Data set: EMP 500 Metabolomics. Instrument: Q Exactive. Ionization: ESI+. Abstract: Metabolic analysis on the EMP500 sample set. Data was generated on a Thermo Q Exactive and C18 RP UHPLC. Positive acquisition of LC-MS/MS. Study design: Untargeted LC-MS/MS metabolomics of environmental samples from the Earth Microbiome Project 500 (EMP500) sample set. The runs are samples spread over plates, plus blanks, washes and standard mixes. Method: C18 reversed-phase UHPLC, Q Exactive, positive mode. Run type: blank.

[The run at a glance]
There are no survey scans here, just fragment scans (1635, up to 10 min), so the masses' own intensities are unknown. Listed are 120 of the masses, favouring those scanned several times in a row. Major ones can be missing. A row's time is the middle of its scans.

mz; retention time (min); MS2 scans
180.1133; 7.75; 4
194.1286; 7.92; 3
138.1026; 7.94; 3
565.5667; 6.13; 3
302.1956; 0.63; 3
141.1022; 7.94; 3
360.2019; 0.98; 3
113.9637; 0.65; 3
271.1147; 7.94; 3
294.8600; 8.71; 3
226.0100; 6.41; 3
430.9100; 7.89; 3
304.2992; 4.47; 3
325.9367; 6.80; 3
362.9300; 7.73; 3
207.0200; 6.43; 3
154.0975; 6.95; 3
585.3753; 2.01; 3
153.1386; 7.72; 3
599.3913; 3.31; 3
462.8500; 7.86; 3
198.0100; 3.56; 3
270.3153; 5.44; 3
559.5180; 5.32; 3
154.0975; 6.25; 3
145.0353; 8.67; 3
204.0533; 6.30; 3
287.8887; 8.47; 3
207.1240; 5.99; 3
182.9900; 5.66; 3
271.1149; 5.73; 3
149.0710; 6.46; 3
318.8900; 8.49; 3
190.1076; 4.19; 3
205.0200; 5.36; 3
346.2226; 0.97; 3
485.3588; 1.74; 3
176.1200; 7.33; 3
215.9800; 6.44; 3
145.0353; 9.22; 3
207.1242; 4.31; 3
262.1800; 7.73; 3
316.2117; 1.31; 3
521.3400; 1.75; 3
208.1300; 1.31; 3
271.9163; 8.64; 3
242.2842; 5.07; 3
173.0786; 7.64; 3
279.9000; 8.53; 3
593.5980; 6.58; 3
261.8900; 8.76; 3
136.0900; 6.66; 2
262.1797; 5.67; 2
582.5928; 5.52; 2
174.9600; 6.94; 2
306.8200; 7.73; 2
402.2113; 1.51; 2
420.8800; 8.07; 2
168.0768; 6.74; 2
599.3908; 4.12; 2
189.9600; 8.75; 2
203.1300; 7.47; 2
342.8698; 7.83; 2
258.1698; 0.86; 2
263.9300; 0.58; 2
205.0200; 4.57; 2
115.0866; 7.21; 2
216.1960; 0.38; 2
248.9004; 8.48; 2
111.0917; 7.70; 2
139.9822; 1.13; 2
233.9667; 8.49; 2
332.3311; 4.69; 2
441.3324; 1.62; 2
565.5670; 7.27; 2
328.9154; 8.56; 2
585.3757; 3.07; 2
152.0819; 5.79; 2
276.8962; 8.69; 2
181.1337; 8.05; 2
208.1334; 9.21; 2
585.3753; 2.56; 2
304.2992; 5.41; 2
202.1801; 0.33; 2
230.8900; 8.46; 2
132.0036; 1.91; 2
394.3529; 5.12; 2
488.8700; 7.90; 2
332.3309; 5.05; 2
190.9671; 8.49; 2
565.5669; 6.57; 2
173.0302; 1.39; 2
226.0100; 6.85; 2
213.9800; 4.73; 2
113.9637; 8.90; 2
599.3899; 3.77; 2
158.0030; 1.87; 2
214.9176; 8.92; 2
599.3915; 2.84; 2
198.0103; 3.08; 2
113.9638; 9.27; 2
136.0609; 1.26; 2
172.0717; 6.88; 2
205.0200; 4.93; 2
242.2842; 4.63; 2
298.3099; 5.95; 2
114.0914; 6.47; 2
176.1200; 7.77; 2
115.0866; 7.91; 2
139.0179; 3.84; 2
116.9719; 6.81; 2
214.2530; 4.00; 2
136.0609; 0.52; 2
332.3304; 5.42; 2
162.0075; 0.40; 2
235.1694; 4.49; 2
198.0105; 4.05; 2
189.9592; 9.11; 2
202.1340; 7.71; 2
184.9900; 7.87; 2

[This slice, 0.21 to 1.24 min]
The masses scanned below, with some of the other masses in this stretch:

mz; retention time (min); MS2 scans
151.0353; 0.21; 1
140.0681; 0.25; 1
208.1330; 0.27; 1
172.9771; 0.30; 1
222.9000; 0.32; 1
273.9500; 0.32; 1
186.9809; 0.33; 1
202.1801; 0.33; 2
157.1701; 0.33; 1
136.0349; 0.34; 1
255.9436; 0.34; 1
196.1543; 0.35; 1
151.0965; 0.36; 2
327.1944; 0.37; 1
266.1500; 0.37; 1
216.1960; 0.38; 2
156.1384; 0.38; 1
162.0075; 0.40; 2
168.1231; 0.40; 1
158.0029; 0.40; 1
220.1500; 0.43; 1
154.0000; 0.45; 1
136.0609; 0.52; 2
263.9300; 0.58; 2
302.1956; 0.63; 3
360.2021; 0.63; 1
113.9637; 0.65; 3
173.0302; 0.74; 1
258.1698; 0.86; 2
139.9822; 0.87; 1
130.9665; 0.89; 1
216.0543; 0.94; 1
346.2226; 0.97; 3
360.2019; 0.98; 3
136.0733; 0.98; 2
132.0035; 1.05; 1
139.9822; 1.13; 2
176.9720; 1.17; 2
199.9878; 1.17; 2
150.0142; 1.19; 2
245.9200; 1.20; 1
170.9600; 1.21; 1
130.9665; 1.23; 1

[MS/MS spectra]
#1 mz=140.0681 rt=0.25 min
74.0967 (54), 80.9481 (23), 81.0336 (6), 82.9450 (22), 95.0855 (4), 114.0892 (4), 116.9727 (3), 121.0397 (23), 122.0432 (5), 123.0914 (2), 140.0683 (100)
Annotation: Best ion formula, uncertain: C5H11NNaO2+. This spectrum alone may not be enough to confirm it. Some main peaks are unassigned, so the spectrum may be mixed.

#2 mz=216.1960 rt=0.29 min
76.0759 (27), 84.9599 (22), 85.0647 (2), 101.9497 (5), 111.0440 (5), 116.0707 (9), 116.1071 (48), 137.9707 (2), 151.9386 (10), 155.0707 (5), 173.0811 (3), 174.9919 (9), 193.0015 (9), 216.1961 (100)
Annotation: Best ion formula, uncertain: C12H26NO2+. A better scan would help confirm this. Estimated probability 0.83.
Peak formulas, by exact mass:
76.0759: C3H10NO+ (C9H16O lost)
85.0647: C5H9O+ (C7H17NO lost)
116.0707: C5H10NO2+ (C7H16 lost)
116.1071: C6H14NO+ (C6H12O lost)
216.1961: C12H26NO2+ precursor

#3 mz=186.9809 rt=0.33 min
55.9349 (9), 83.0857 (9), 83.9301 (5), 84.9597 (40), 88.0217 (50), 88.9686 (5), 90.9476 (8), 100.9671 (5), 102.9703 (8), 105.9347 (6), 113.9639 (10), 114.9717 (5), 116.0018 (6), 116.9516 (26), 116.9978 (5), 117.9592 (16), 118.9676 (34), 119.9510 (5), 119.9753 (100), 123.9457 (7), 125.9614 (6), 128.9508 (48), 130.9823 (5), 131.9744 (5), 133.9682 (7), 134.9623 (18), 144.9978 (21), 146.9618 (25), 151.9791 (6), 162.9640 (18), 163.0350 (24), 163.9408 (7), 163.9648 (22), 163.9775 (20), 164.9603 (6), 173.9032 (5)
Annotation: Likely metal adduct ion. Estimated probability 0.73.

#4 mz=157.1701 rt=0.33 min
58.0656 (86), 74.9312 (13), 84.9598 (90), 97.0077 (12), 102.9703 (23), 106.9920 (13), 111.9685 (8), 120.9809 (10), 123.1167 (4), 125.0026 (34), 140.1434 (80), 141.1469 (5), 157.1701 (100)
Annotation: Ion formula C9H21N2+; adduct and structure open.

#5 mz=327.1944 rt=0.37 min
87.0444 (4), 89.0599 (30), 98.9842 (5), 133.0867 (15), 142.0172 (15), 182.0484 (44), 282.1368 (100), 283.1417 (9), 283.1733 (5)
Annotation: Best ion formula, uncertain: C21H27O3+. This spectrum alone may not be enough to confirm it. Some main peaks are unassigned, so the spectrum may be mixed.

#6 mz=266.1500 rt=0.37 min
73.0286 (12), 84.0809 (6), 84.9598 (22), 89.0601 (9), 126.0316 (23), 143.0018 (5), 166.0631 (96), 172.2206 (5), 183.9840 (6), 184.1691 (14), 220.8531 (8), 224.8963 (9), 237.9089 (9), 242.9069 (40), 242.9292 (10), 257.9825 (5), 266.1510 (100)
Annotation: Fragments with one fitting formula: 89.0601 C4H9O2+, 84.0809 C5H10N+, 73.0286 C3H5O2+. No formula scored well. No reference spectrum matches.

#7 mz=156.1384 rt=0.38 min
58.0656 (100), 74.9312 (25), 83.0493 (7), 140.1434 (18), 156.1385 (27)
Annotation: Tentatively Triacetonamine, CC1(C)CC(=O)CC(C)(C)N1 (C9H17NO, [M+H]+). Estimated probability 0.66. Likely class: Piperidines.
Possible structures for C9H17NO [M+H]+ (probability):
Triacetonamine, CC1(C)CC(=O)CC(C)(C)N1: 66%
2,2,6,6-tetramethylpiperidin-3-one, CC1(C)CCC(=O)C(C)(C)N1: 3%
other: 31%
Peak formulas, by exact mass:
58.0656: C3H8N+ (C6H10O lost)
83.0493: C5H7O+ (C4H11N lost)
156.1385: C9H18NO+ precursor

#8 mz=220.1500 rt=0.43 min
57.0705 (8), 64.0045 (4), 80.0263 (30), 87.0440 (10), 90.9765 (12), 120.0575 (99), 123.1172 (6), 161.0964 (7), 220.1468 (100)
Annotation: Fragments with one fitting formula: 57.0705 C4H9+. No formula scored well. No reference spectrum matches.

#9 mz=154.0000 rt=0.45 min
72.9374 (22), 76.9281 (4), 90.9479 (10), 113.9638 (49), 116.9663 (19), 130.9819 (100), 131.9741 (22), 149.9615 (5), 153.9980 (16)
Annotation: Likely inorganic or metal-containing ion. Estimated probability 0.80.

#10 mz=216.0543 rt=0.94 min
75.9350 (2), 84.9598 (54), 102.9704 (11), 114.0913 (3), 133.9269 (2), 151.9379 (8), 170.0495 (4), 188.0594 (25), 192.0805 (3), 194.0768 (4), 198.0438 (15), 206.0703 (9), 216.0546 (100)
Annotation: Likely calcium adduct ion: CaC7H14NO4+. Estimated probability 0.74.

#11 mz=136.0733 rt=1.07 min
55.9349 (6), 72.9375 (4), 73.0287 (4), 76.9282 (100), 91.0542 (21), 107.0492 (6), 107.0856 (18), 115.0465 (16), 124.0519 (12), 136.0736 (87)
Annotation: Ion formula C6H11NNaO+; adduct and structure open. This ion alone may not settle the call.

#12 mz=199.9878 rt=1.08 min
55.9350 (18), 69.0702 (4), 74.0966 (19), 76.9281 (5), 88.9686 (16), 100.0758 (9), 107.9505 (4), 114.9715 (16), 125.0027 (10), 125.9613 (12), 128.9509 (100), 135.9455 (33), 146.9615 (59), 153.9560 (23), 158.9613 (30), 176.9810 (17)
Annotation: Likely inorganic or metal-containing ion. Estimated probability 0.80.

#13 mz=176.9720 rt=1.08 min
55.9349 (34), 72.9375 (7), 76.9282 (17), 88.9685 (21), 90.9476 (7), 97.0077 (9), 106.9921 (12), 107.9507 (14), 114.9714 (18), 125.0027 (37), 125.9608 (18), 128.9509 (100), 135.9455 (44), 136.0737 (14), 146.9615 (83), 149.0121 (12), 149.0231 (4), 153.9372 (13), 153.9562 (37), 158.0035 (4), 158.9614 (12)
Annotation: Likely inorganic or metal-containing ion. Estimated probability 0.80.

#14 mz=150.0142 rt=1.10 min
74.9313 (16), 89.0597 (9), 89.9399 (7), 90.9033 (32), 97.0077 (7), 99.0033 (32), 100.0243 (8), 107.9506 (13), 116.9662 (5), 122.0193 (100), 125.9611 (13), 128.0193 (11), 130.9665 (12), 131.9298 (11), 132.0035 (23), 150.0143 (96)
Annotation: Mass differences fit H2O to 132.0035, CO to 122.0193. No formula scored well. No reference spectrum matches.

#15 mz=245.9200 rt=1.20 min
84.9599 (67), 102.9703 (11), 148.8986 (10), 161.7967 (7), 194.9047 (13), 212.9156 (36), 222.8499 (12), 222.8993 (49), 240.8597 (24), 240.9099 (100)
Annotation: Likely inorganic or metal-containing ion. Estimated probability 0.80.

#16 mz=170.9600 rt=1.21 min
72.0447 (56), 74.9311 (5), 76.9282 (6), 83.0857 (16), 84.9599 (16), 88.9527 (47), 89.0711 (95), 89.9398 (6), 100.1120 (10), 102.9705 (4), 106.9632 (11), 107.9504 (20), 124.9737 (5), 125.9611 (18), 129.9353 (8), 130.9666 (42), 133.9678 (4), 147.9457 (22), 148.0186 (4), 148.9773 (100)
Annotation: Likely inorganic or metal-containing ion. Estimated probability 0.80.

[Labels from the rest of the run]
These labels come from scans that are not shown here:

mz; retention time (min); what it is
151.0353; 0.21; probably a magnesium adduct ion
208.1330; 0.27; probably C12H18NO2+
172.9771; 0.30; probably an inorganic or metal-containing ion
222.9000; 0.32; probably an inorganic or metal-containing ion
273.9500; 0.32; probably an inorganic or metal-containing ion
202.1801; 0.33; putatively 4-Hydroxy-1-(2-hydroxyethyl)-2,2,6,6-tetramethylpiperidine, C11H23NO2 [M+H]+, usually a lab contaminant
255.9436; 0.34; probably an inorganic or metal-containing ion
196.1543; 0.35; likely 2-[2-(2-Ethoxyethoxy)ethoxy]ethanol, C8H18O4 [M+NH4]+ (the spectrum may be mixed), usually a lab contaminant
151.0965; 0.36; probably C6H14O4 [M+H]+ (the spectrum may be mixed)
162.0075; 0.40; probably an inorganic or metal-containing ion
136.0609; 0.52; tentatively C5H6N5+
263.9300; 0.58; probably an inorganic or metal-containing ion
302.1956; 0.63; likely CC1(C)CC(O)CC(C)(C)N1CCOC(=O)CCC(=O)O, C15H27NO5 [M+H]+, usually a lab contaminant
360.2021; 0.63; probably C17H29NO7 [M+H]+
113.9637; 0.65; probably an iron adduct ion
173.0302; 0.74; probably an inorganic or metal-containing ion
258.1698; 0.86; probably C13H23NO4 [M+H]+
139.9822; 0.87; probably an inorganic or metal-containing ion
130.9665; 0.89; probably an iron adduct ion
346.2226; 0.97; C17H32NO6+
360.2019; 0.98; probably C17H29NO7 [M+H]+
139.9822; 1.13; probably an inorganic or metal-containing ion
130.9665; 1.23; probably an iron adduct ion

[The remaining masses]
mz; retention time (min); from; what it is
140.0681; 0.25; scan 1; tentatively C5H11NNaO2+ (the spectrum may be mixed)
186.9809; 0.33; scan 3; probably a metal adduct ion
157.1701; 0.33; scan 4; probably C9H21N2+
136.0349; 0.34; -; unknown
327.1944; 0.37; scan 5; tentatively C21H27O3+ (the spectrum may be mixed)
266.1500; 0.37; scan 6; unknown
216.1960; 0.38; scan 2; tentatively C12H26NO2+
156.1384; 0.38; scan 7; tentatively Triacetonamine, C9H17NO [M+H]+, usually a lab contaminant
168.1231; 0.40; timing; probably [M+NH4]+ of the molecule that gives 151.0965 (C6H14O4)
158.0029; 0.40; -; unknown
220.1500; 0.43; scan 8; unknown
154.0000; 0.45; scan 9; probably an inorganic or metal-containing ion
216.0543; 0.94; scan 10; probably a calcium adduct ion
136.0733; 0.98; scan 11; probably C6H11NNaO+
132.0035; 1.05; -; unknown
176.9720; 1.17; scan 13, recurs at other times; probably an inorganic or metal-containing ion (perhaps background, or a peak's tail)
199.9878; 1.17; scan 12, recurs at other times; probably an inorganic or metal-containing ion (perhaps background, or a peak's tail)
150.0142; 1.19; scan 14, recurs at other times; unknown (perhaps background, or a peak's tail)
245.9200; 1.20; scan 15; probably an inorganic or metal-containing ion
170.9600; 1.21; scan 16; probably an inorganic or metal-containing ion

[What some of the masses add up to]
- At 0.36 min, 2 masses probably come from one molecule, C6H14O4: 151.0965 [M+H]+ and 168.1231 [M+NH4]+.